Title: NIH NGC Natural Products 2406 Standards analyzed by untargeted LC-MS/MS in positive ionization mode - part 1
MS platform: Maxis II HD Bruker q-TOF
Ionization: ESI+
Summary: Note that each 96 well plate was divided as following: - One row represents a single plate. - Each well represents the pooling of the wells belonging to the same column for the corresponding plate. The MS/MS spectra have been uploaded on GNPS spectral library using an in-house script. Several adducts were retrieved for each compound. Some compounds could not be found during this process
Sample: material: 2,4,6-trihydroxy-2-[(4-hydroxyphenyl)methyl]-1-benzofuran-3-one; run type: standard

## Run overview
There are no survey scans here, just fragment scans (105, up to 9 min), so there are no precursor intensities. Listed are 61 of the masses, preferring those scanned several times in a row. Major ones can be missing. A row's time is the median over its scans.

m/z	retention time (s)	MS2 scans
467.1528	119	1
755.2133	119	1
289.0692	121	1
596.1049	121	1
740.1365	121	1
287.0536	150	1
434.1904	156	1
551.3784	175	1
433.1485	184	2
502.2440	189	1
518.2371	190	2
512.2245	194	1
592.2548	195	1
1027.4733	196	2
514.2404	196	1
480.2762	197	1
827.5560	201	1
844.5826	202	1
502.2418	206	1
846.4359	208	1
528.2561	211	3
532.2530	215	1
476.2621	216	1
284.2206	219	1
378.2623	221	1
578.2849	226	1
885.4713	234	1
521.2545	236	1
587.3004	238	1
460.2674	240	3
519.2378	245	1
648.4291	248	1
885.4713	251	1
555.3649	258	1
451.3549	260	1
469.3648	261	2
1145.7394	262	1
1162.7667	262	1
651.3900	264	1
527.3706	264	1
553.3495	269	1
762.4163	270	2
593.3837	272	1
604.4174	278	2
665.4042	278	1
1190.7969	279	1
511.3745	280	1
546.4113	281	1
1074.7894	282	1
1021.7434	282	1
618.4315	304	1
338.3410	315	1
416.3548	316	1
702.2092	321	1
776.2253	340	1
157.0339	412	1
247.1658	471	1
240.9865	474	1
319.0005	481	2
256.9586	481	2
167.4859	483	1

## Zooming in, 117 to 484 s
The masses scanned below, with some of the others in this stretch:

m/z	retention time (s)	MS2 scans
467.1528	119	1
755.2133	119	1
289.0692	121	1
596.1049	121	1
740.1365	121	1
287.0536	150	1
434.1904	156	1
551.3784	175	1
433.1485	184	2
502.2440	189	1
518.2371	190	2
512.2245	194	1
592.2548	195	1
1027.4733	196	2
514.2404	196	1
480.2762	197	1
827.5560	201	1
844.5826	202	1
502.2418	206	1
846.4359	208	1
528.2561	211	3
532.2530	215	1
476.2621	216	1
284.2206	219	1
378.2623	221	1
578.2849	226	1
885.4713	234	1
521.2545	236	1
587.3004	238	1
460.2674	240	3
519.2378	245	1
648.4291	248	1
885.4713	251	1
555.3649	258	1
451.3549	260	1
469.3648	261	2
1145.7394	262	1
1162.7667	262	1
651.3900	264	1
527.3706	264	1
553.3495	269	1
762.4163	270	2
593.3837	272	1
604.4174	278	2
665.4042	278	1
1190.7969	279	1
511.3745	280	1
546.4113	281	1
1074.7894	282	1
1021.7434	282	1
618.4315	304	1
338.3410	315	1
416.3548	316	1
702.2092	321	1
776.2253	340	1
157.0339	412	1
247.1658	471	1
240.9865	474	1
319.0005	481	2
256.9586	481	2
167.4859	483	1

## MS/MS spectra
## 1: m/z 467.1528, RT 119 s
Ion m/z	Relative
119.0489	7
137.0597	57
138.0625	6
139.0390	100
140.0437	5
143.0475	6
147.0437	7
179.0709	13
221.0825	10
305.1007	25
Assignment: Ion C22H27O11+, likely [M+H]+ of C22H26O11; structure open. (p = 0.97). Likely class: Flavonoids.
Fragment ions: 119.0489 C8H7O+ | 137.0597 C8H9O2+ | 139.0390 C7H7O3+ | 143.0475 C10H7O+ | 147.0437 C9H7O2+ | 179.0709 C10H11O3+ | 221.0825 C12H13O4+ | 305.1007 C16H17O6+
Possible structures for C22H26O11 [M+H]+ (probability): COc1cc(C2Oc3cc(O)cc(OC4OC(CO)C(O)C(O)C4O)c3CC2O)ccc1O (in silico), p=0.14 | Symplocoside, COc1cc(C2Oc3cc(OC4OC(CO)C(O)C(O)C4O)cc(O)c3CC2O)ccc1O, p=0.06 | other, p=0.80

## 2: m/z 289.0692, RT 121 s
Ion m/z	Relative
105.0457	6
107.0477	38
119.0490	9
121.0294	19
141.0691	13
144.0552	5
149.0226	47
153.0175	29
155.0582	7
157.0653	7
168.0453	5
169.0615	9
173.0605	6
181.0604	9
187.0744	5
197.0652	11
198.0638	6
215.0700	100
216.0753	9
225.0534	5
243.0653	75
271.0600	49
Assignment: Best ion formula, uncertain: C15H13O6+. This scan alone may not settle the call. (p = 0.55).
Fragment ions: 107.0477 C7H7O+ | 119.0490 C8H7O+ | 121.0294 C7H5O2+ | 141.0691 C11H9+ | 149.0226 C8H5O3+ | 153.0175 C7H5O4+ | 157.0653 C11H9O+ | 173.0605 C11H9O2+ | 187.0744 C12H11O2+ | 215.0700 C13H11O3+ (C2H2O3 lost) | 225.0534 C14H9O3+ (CH2O2 + H2O lost) | 243.0653 C14H11O4+ (CH2O2 lost) | 271.0600 C15H11O5+ (H2O lost)
Possible structures for C15H12O6 [M+H]+ (probability): Fustin, O=C1c2ccc(O)cc2OC(c2ccc(O)c(O)c2)C1O, p=0.12 | other, p=0.88

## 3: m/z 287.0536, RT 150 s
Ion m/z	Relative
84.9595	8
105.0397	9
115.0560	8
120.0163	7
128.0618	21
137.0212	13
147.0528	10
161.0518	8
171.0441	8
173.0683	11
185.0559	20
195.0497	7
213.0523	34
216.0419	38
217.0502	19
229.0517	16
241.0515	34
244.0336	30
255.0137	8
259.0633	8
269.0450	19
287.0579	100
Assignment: Composition C15H11O6+; not identified further. (p = 0.93).
Fragment ions: 115.0560 C9H7+ | 171.0441 C11H7O2+ | 213.0523 C13H9O3+ (C2H2O3 lost) | 217.0502 C12H9O4+ (C3H2O2 lost) | 229.0517 C13H9O4+ (C2H2O2 lost) | 241.0515 C14H9O4+ (CH2O2 lost) | 269.0450 C15H9O5+ (H2O lost) | 287.0579 C15H11O6+ precursor

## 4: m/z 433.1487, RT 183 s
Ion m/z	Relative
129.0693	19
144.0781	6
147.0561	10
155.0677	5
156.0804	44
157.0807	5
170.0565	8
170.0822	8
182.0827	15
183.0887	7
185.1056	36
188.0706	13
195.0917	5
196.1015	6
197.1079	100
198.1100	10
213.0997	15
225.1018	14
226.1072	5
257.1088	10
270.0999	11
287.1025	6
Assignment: Ion C23H21N4O5+, likely [M+H]+ of C23H20N4O5; structure open. (p = 0.93). Likely class: Carboxylic acids and derivatives.
Fragment ions: 129.0693 C10H9+ | 147.0561 C8H7N2O+ | 155.0677 C3H11N2O5+ | 156.0804 C11H10N+ | 170.0565 C6H8N3O3+ | 170.0822 C8H12NO3+ | 182.0827 C9H12NO3+ | 185.1056 C12H13N2+ | 188.0706 C11H10NO2+ | 195.0917 C13H11N2+ | 197.1079 C13H13N2+ | 225.1018 C14H13N2O+ | 257.1088 C18H13N2+ | 287.1025 C15H15N2O4+

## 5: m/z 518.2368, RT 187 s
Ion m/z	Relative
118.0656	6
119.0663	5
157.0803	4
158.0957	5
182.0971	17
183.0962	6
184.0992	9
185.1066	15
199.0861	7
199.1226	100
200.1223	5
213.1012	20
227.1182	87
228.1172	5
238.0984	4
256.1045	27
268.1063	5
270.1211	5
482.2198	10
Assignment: Ion C28H32N5O5+, likely [M+H]+ of C28H31N5O5; structure open. (p = 0.93). Likely class: Diazanaphthalenes.
Fragment ions: 118.0656 C8H8N+ | 158.0957 C11H12N+ | 182.0971 C13H12N+ | 185.1066 C12H13N2+ | 199.0861 C12H11N2O+ | 199.1226 C13H15N2+ | 213.1012 C13H13N2O+ | 227.1182 C14H15N2O+ | 238.0984 C14H12N3O+ | 256.1045 C9H14N5O4+ | 482.2198 C28H28N5O3+ (2 H2O lost)

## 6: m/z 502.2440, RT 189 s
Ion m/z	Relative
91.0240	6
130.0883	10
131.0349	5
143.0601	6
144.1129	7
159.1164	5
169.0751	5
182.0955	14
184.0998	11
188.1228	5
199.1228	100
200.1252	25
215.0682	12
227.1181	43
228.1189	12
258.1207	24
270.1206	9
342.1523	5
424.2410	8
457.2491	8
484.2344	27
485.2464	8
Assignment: Ion C28H32N5O4+, likely [M+H]+ of C28H31N5O4; structure open. (p = 0.94).
Fragment ions: 143.0601 C9H7N2+ | 144.1129 C6H14N3O+ | 159.1164 C12H15+ | 169.0751 C11H9N2+ | 182.0955 C13H12N+ | 199.1228 C13H15N2+ | 227.1181 C14H15N2O+ | 484.2344 C28H30N5O3+ (H2O lost)
Possible structures for C28H31N5O4 [M+H]+ (probability): Scequinadoline C, CC(C)C1NC2N(C1=O)c1ccccc1C2(O)CC1C(=O)NC(C(C)C)c2nc3ccccc3c(=O)n21, p=0.45 | other, p=0.55

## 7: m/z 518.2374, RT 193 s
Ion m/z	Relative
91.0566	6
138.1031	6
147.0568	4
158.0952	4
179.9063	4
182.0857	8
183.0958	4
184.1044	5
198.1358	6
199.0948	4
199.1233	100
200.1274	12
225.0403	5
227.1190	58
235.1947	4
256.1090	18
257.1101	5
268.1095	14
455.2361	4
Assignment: Best ion formula, uncertain: C28H32N5O5+. (p = 0.70). Likely class: Diazanaphthalenes.
Fragment ions: 138.1031 C7H12N3+ | 147.0568 C8H7N2O+ | 158.0952 C11H12N+ | 198.1358 C8H16N5O+ | 199.1233 C13H15N2+ | 227.1190 C14H15N2O+ | 256.1090 C14H14N3O2+
Possible structures for C28H31N5O5 [M+H]+ (probability): CC(C)C1(O)NC(=O)C(CC2(O)c3ccccc3N3C(=O)C(C)(C)N(C)C32)n2c1nc1ccccc1c2=O (in silico), p=0.11 | other, p=0.89

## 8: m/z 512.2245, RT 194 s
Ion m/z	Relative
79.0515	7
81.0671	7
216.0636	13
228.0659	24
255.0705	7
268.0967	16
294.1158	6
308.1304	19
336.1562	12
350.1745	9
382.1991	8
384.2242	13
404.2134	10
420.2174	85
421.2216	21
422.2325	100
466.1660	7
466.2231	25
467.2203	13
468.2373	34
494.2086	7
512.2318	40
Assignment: Ion C28H34NO8+, likely [M+H]+ of C28H33NO8; structure open. (p = 0.79).
Fragment ions: 216.0636 C12H10NO3+ | 228.0659 C13H10NO3+ | 268.0967 C16H14NO3+ | 350.1745 C22H24NO3+ | 382.1991 C23H28NO4+ | 420.2174 C26H30NO4+ (C2H4O4 lost) | 422.2325 C26H32NO4+ (C2H2O4 lost) | 466.2231 C27H32NO6+ (CH2O2 lost) | 468.2373 C27H34NO6+ (CO2 lost) | 512.2318 C28H34NO8+ precursor
Possible structures for C28H33NO8 [M+H]+ (probability): CC(=O)CCC1c2coc3c4c(cc(c23)OC1(C)CCC=C(C)C)C(=O)N(C(CCC(=O)O)C(=O)O)C4, p=0.22 | other, p=0.78

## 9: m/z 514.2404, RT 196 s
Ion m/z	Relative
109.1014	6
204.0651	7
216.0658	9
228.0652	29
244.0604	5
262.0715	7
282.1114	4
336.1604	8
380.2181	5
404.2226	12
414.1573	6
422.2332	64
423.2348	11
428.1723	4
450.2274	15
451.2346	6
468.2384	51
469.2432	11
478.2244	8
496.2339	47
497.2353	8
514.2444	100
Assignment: Ion C28H36NO8+, likely [M+H]+ of C28H35NO8; structure open. (p = 0.90). Likely class: Carboxylic acids and derivatives.
Fragment ions: 109.1014 C8H13+ | 204.0651 C11H10NO3+ | 216.0658 C12H10NO3+ | 228.0652 C13H10NO3+ | 244.0604 C13H10NO4+ | 262.0715 C13H12NO5+ | 282.1114 C17H16NO3+ | 336.1604 C21H22NO3+ | 404.2226 C26H30NO3+ | 414.1573 C22H24NO7+ | 422.2332 C26H32NO4+ (C2H4O4 lost) | 428.1723 C23H26NO7+ (C5H10O lost) | 450.2274 C27H32NO5+ (CH2O2 + H2O lost) | 468.2384 C27H34NO6+ (CH2O2 lost) | 478.2244 C28H32NO6+ (2 H2O lost) | 496.2339 C28H34NO7+ (H2O lost) | 514.2444 C28H36NO8+ precursor
Possible structures for C28H35NO8 [M+H]+ (probability): CC(C)=CCCC1(C)Oc2cc3c(c4c2C2C(O4)C(C)(O)CCC21)CN(C(CCC(=O)O)C(=O)O)C3=O, p=0.28 | CC1CCC2C(C)(C)C(=O)CCC2(C)C12Cc1c(O)cc3c(c1O2)CN(C(CCC(=O)O)C(=O)O)C3=O, p=0.06 | other, p=0.66

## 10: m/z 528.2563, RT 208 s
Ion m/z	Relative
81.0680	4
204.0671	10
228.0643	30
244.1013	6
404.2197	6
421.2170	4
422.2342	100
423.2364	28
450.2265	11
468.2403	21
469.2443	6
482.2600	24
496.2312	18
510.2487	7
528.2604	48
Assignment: Best ion formula, uncertain: C29H38NO8+. (p = 0.62).
Fragment ions: 81.0680 C6H9+ | 204.0671 C11H10NO3+ | 228.0643 C13H10NO3+ | 244.1013 C7H18NO8+ | 404.2197 C26H30NO3+ | 422.2342 C26H32NO4+ | 450.2265 C27H32NO5+ (C2H6O3 lost) | 468.2403 C27H34NO6+ (C2H4O2 lost) | 496.2312 C28H34NO7+ (CH4O lost) | 510.2487 C29H36NO7+ (H2O lost) | 528.2604 C29H38NO8+ precursor

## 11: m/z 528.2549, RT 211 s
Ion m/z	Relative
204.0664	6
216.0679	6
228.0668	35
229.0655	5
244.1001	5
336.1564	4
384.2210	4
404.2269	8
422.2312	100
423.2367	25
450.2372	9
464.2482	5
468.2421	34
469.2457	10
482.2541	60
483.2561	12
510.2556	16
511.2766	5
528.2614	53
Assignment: Best ion formula, uncertain: C29H38NO8+. (p = 0.62).
Fragment ions: 204.0664 C11H10NO3+ | 216.0679 C12H10NO3+ | 228.0668 C13H10NO3+ | 229.0655 C17H9O+ | 244.1001 C7H18NO8+ | 384.2210 C23H30NO4+ | 422.2312 C26H32NO4+ | 464.2482 C28H34NO5+ (CH2O2 + H2O lost) | 468.2421 C27H34NO6+ (C2H4O2 lost) | 482.2541 C28H36NO6+ (CH2O2 lost) | 528.2614 C29H38NO8+ precursor

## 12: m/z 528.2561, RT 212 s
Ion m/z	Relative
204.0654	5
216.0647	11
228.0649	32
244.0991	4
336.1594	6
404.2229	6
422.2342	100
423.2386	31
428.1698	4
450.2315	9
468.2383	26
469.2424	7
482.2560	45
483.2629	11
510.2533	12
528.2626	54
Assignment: Best ion formula, uncertain: C29H38NO8+. (p = 0.62).
Fragment ions: 204.0654 C11H10NO3+ | 216.0647 C12H10NO3+ | 228.0649 C13H10NO3+ | 244.0991 C14H14NO3+ | 336.1594 C21H22NO3+ | 404.2229 C26H30NO3+ | 422.2342 C26H32NO4+ | 428.1698 C23H26NO7+ | 450.2315 C27H32NO5+ (C2H6O3 lost) | 468.2383 C27H34NO6+ (C2H4O2 lost) | 482.2560 C28H36NO6+ (CH2O2 lost) | 510.2533 C29H36NO7+ (H2O lost) | 528.2626 C29H38NO8+ precursor

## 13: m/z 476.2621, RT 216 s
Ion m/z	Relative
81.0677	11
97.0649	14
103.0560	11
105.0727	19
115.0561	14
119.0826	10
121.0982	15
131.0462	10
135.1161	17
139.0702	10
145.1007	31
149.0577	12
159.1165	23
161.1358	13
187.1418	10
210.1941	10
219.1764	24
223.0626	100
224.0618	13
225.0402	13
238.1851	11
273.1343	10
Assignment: Best ion formula, uncertain: C26H38NO7+. This scan alone may not settle the call. (p = 0.86).
Fragment ions: 97.0649 C6H9O+ | 103.0560 C8H7+ | 115.0561 C9H7+ | 135.1161 C10H15+ | 145.1007 C11H13+ | 159.1165 C12H15+ | 219.1764 C15H23O+ | 225.0402 C10H9O6+ | 273.1343 C13H21O6+

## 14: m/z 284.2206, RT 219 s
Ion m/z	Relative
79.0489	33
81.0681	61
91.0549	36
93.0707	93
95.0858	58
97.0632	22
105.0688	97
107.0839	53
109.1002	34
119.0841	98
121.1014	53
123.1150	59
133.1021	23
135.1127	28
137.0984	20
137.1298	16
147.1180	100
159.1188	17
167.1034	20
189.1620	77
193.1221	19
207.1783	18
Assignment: Best ion formula, uncertain: C16H30NO3+. (p = 0.86).
Fragment ions: 81.0681 C6H9+ | 91.0549 C7H7+ | 93.0707 C7H9+ | 95.0858 C7H11+ | 97.0632 C6H9O+ | 105.0688 C8H9+ | 107.0839 C8H11+ | 109.1002 C8H13+ | 119.0841 C9H11+ | 121.1014 C9H13+ | 123.1150 C9H15+ | 133.1021 C10H13+ | 147.1180 C11H15+ | 189.1620 C14H21+

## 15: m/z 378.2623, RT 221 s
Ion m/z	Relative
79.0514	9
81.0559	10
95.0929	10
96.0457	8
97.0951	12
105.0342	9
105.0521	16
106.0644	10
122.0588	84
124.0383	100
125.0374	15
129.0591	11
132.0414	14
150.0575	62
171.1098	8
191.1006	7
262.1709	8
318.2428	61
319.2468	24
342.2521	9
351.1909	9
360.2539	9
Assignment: Best ion formula, uncertain: C22H36NO4+. (p = 0.54).
Fragment ions: 96.0457 C5H6NO+ | 105.0342 C7H5O+ | 106.0644 C7H8N+ | 122.0588 C7H8NO+ | 124.0383 C6H6NO2+ | 318.2428 C20H32NO2+ (C2H4O2 lost) | 360.2539 C22H34NO3+ (H2O lost)

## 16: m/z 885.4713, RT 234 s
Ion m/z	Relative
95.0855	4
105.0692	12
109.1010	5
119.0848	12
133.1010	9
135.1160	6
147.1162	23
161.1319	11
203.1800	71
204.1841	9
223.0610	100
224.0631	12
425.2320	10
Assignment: Best ion formula, uncertain: C52H69O12+. This ion alone may not settle the call. (p = 0.65).
Fragment ions: 95.0855 C7H11+ | 105.0692 C8H9+ | 109.1010 C8H13+ | 119.0848 C9H11+ | 133.1010 C10H13+ | 135.1160 C10H15+ | 147.1162 C11H15+ | 161.1319 C12H17+ | 203.1800 C15H23+ | 223.0610 C11H11O5+ | 425.2320 C26H33O5+

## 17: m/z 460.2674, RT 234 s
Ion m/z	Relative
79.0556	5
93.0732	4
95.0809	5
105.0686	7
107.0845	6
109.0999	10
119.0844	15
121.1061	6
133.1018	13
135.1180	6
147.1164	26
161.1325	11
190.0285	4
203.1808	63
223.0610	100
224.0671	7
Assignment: [M+NH4]+ of C26H34O6; a weak lead is COc1cc2ccc(=O)oc2c(OC)c1OCC1C(C)=CCC2C(C)(C)C(O)CCC12C or something close to it. (p = 0.60).
Fragment ions: 79.0556 C6H7+ | 105.0686 C8H9+ | 107.0845 C8H11+ | 109.0999 C8H13+ | 119.0844 C9H11+ | 133.1018 C10H13+ | 135.1180 C10H15+ | 147.1164 C11H15+ | 161.1325 C12H17+ | 203.1808 C15H23+ | 223.0610 C11H11O5+

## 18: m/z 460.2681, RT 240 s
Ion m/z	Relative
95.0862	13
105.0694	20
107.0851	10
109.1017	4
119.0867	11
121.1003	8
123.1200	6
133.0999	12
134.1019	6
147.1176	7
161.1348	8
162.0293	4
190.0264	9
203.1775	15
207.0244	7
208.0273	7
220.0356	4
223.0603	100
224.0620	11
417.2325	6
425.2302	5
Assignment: [M+NH4]+ of C26H34O6; a weak lead is COc1cc2ccc(=O)oc2c(OC)c1OCC1C(C)=CCC2C(C)(C)C(O)CCC12C or something close to it. (p = 0.58).
Fragment ions: 95.0862 C7H11+ | 105.0694 C8H9+ | 107.0851 C8H11+ | 109.1017 C8H13+ | 119.0867 C9H11+ | 121.1003 C9H13+ | 133.0999 C10H13+ | 147.1176 C11H15+ | 203.1775 C15H23+ | 223.0603 C11H11O5+ | 425.2302 C26H33O5+ (H2O + NH3 lost)
Possible structures for C26H34O6 [M+NH4]+ (probability): COc1cc2ccc(=O)oc2c(OC)c1OCC1C(C)=CCC2C(C)(C)C(O)CCC12C, p=0.45 | Pectachol, C=C1CCC2C(C)(C)C(O)CCC2(C)C1COc1c(OC)cc2ccc(=O)oc2c1OC, p=0.19 | other, p=0.36

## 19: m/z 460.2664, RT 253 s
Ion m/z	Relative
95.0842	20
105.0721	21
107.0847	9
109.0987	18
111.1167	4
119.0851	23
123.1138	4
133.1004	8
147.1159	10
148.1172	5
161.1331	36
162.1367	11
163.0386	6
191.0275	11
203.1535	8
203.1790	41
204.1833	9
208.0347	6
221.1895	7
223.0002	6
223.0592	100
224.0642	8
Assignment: [M+NH4]+ of C26H34O6; a weak lead is COc1cc2ccc(=O)oc2c(OC)c1OCC1C(C)=CCC2C(C)(C)C(O)CCC12C or something close to it. (p = 0.59).
Fragment ions: 95.0842 C7H11+ | 107.0847 C8H11+ | 111.1167 C8H15+ | 119.0851 C9H11+ | 133.1004 C10H13+ | 147.1159 C11H15+ | 161.1331 C12H17+ | 163.0386 C9H7O3+ | 203.1790 C15H23+ | 221.1895 C15H25O+ | 223.0592 C11H11O5+

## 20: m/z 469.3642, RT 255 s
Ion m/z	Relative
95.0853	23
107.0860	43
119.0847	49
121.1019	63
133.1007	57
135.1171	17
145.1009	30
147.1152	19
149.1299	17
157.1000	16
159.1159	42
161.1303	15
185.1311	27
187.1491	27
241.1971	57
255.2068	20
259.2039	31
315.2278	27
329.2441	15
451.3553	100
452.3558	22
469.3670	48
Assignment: Best ion formula, uncertain: C31H49O3+. (p = 0.80).
Fragment ions: 95.0853 C7H11+ | 107.0860 C8H11+ | 119.0847 C9H11+ | 121.1019 C9H13+ | 133.1007 C10H13+ | 135.1171 C10H15+ | 145.1009 C11H13+ | 147.1152 C11H15+ | 157.1000 C12H13+ | 159.1159 C12H15+ | 185.1311 C14H17+ | 187.1491 C14H19+ | 241.1971 C18H25+ | 259.2039 C18H27O+ | 329.2441 C22H33O2+ | 451.3553 C31H47O2+ (H2O lost) | 469.3670 C31H49O3+ precursor

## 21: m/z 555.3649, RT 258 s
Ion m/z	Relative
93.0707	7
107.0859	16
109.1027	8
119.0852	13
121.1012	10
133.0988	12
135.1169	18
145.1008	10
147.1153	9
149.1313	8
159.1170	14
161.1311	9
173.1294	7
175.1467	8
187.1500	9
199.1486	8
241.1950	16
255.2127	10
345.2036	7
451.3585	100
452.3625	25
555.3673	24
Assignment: Composition C34H51O6+; not identified further. (p = 0.99). Likely class: Prenol lipids.
Fragment ions: 93.0707 C7H9+ | 107.0859 C8H11+ | 109.1027 C8H13+ | 119.0852 C9H11+ | 121.1012 C9H13+ | 135.1169 C10H15+ | 145.1008 C11H13+ | 147.1153 C11H15+ | 149.1313 C11H17+ | 159.1170 C12H15+ | 161.1311 C12H17+ | 175.1467 C13H19+ | 187.1500 C14H19+ | 199.1486 C15H19+ | 241.1950 C18H25+ | 255.2127 C19H27+ | 345.2036 C21H29O4+ | 451.3585 C31H47O2+ | 555.3673 C34H51O6+ precursor

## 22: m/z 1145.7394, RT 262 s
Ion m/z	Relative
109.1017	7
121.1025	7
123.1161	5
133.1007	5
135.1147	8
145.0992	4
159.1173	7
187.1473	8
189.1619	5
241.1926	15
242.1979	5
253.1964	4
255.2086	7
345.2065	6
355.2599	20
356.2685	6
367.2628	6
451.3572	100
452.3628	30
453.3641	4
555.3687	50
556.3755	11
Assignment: Composition C68H105O14+; not identified further. (p = 0.97).
Fragment ions: 109.1017 C8H13+ | 121.1025 C9H13+ | 123.1161 C9H15+ | 133.1007 C10H13+ | 159.1173 C12H15+ | 187.1473 C14H19+ | 189.1619 C14H21+ | 241.1926 C18H25+ | 253.1964 C19H25+ | 255.2086 C19H27+ | 345.2065 C21H29O4+ | 355.2599 C24H35O2+ | 367.2628 C25H35O2+ | 451.3572 C31H47O2+

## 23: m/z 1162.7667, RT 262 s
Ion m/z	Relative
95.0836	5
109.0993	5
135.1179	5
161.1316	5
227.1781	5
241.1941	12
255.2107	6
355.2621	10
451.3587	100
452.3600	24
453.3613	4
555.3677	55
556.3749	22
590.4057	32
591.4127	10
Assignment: Best ion formula, uncertain: C68H108NO14+. This ion alone may not settle the call.

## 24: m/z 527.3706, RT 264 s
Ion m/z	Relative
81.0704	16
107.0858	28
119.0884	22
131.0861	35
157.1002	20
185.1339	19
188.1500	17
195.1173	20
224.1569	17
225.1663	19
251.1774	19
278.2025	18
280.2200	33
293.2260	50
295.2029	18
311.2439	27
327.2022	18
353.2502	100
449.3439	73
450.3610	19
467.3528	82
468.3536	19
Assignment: Best ion formula, uncertain: C33H51O5+. (p = 0.60).
Fragment ions: 81.0704 C6H9+ | 107.0858 C8H11+ | 131.0861 C10H11+ | 157.1002 C12H13+ | 185.1339 C14H17+ | 195.1173 C15H15+ | 225.1663 C17H21+ | 251.1774 C19H23+ | 293.2260 C22H29+ | 295.2029 C21H27O+ | 353.2502 C24H33O2+ | 449.3439 C31H45O2+ (C2H6O3 lost) | 467.3528 C31H47O3+ (C2H4O2 lost)
Possible structures for C33H50O5 [M+H]+ (probability): dehydropachymic acid, C=C(CCC(C(=O)O)C1C(O)CC2(C)C3=CCC4C(C)(CCC(OC(C)=O)C4(C)C)C3=CCC12C)C(C)C, p=0.38 | other, p=0.62

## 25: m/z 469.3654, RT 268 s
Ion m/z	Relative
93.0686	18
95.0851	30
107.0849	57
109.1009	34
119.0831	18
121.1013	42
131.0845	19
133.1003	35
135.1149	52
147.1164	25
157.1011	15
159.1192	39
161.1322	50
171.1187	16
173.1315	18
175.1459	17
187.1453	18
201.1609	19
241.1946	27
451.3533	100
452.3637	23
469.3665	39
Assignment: Best ion formula, uncertain: C31H49O3+. (p = 0.85).
Fragment ions: 93.0686 C7H9+ | 95.0851 C7H11+ | 107.0849 C8H11+ | 109.1009 C8H13+ | 121.1013 C9H13+ | 131.0845 C10H11+ | 133.1003 C10H13+ | 147.1164 C11H15+ | 157.1011 C12H13+ | 161.1322 C12H17+ | 171.1187 C13H15+ | 173.1315 C13H17+ | 241.1946 C18H25+ | 451.3533 C31H47O2+ (H2O lost) | 469.3665 C31H49O3+ precursor
Possible structures for C31H50O4 [M+H-H2O]+ (probability): C=C(CCC(C)C1CCC2(C)C3=C(CC(O)C12C)C1(C)CCC(O)C(C)(C)C1CC3)C(C)C(=O)O, p=0.07 | C=C(CCC(C(=O)O)C1CC(O)C2(C)C3=C(CCC12C)C1(C)CCC(O)C(C)(C)C1CC3)C(C)C, p=0.03 | other, p=0.90

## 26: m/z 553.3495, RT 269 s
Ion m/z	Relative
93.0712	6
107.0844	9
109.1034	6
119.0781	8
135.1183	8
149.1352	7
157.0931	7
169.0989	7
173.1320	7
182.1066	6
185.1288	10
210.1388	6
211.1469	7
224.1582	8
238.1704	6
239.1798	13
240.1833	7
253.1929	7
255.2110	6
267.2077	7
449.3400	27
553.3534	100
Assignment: Best ion formula, uncertain: C34H49O6+. (p = 0.66).
Fragment ions: 93.0712 C7H9+ | 107.0844 C8H11+ | 135.1183 C10H15+ | 173.1320 C13H17+ | 211.1469 C16H19+ | 239.1798 C18H23+ | 253.1929 C19H25+ | 255.2110 C19H27+ | 267.2077 C20H27+ | 449.3400 C31H45O2+ | 553.3534 C34H49O6+ precursor

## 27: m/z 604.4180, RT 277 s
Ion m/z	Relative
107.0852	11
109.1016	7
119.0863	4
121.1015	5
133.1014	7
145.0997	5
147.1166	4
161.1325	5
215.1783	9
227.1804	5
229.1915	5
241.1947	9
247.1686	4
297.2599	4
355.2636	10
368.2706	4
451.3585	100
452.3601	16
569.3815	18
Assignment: Ion C35H58NO7+, likely [M+NH4]+ of C35H54O7; structure open. (p = 0.80).
Fragment ions: 107.0852 C8H11+ | 109.1016 C8H13+ | 119.0863 C9H11+ | 121.1015 C9H13+ | 133.1014 C10H13+ | 145.0997 C11H13+ | 147.1166 C11H15+ | 161.1325 C12H17+ | 215.1783 C16H23+ | 227.1804 C17H23+ | 241.1947 C18H25+ | 247.1686 C16H23O2+ | 297.2599 C22H33+ | 355.2636 C24H35O2+ | 569.3815 C35H53O6+ (H2O + NH3 lost)
Possible structures for C35H54O7 [M+NH4]+ (probability): Officimalonic acid H, C=C(CCC(C)C1CCC2(C)C3=C(CC(O)C12C)C1(C)CCC(OC(=O)CC(=O)OC)C(C)(C)C1CC3)C(C)C(=O)O, p=0.43 | other, p=0.57

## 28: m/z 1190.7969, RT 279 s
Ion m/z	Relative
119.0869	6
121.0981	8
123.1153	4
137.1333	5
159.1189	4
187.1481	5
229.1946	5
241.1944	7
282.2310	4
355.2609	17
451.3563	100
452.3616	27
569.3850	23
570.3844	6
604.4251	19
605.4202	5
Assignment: Elutes with scan 27, and together they fit one molecule, C35H54O7, as [M+NH4]+ there and [2M+NH4]+ here. That would make the ion C70H112NO14+.
Fragment ions: 119.0869 C9H11+ | 123.1153 C9H15+ | 137.1333 C10H17+ | 187.1481 C14H19+ | 229.1946 C17H25+ | 241.1944 C18H25+ | 355.2609 C24H35O2+ | 451.3563 C31H47O2+

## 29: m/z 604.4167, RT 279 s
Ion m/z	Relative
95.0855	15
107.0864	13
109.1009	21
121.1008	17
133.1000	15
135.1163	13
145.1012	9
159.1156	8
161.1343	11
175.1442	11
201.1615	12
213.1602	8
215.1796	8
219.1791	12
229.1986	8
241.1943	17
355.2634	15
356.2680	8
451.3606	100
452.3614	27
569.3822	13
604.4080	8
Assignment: Best ion formula, uncertain: C35H58NO7+. (p = 0.65).
Fragment ions: 95.0855 C7H11+ | 107.0864 C8H11+ | 109.1009 C8H13+ | 121.1008 C9H13+ | 133.1000 C10H13+ | 135.1163 C10H15+ | 145.1012 C11H13+ | 159.1156 C12H15+ | 161.1343 C12H17+ | 201.1615 C15H21+ | 215.1796 C16H23+ | 241.1943 C18H25+ | 355.2634 C24H35O2+ | 569.3822 C35H53O6+ (H2O + NH3 lost)

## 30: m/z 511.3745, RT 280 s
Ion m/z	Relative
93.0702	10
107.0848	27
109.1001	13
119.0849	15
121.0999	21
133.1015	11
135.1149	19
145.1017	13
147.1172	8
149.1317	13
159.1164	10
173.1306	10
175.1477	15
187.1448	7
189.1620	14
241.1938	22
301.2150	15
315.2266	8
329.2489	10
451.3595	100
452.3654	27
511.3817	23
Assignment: Best ion formula, uncertain: C33H51O4+. (p = 0.55).
Fragment ions: 93.0702 C7H9+ | 107.0848 C8H11+ | 109.1001 C8H13+ | 119.0849 C9H11+ | 121.0999 C9H13+ | 133.1015 C10H13+ | 145.1017 C11H13+ | 147.1172 C11H15+ | 149.1317 C11H17+ | 159.1164 C12H15+ | 173.1306 C13H17+ | 175.1477 C13H19+ | 189.1620 C14H21+ | 241.1938 C18H25+ | 301.2150 C20H29O2+ | 329.2489 C22H33O2+ | 451.3595 C31H47O2+ (C2H4O2 lost) | 511.3817 C33H51O4+ precursor

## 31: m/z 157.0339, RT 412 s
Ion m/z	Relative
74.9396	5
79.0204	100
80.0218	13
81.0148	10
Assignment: Composition C4H13O2S2+; not identified further. (p = 0.99).
Fragment ions: 79.0204 C2H7OS+ (C2H6OS lost)

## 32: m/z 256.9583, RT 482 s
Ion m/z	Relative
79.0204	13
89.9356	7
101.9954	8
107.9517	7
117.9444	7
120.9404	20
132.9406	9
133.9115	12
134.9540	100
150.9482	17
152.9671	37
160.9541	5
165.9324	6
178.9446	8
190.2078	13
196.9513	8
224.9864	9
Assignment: Likely inorganic or metal-containing ion. (p = 0.80)

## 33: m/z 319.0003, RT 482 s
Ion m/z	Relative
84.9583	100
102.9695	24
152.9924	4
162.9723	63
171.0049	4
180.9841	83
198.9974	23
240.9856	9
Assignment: Likely inorganic or metal-containing ion. (p = 0.80)

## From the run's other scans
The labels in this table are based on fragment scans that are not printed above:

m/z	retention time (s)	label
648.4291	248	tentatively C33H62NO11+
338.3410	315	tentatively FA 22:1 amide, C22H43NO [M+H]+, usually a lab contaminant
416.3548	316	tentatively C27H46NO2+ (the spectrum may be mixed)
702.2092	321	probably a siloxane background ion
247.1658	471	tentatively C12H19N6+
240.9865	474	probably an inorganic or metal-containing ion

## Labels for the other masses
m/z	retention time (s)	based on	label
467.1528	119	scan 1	probably C22H26O11 [M+H]+
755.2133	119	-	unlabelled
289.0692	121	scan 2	tentatively C15H13O6+
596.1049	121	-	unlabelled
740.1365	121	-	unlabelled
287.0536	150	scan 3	C15H11O6+
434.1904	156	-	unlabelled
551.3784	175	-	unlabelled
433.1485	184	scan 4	probably C23H20N4O5 [M+H]+
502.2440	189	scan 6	probably C28H31N5O4 [M+H]+
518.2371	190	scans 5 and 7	probably C28H31N5O5 [M+H]+
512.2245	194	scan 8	probably C28H33NO8 [M+H]+
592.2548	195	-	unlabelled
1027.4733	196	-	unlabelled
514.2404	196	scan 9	probably C28H35NO8 [M+H]+
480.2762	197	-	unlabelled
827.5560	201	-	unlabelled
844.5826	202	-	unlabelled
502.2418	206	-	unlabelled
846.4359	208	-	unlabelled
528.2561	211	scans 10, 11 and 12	tentatively C29H38NO8+
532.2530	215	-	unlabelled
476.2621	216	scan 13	tentatively C26H38NO7+
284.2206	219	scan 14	tentatively C16H30NO3+
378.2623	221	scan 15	tentatively C22H36NO4+
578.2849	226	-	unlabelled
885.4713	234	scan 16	tentatively C52H69O12+
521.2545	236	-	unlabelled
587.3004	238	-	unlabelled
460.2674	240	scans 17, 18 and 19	tentatively COc1cc2ccc(=O)oc2c(OC)c1OCC1C(C)=CCC2C(C)(C)C(O)CCC12C or an isomer, C26H34O6 [M+NH4]+
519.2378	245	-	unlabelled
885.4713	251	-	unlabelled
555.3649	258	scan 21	C34H51O6+
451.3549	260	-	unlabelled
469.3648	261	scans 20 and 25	tentatively C31H49O3+
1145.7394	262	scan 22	C68H105O14+
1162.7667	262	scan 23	tentatively C68H108NO14+
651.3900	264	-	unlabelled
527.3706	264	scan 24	tentatively C33H51O5+
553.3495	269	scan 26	tentatively C34H49O6+
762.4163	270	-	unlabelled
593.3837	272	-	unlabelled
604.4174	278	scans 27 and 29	probably C35H54O7 [M+NH4]+
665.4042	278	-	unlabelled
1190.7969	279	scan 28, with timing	probably [2M+NH4]+ of the molecule that gives 604.4174 (C35H54O7)
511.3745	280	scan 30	tentatively C33H51O4+
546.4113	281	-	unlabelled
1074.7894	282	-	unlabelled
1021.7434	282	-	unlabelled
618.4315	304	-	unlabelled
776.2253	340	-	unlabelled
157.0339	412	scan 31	C4H13O2S2+
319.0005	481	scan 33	probably an inorganic or metal-containing ion
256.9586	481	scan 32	probably an inorganic or metal-containing ion
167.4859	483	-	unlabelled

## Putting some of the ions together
- At 278 s, 2 masses probably come from one molecule, C35H54O7: 604.4174 [M+NH4]+ and 1190.7969 [2M+NH4]+.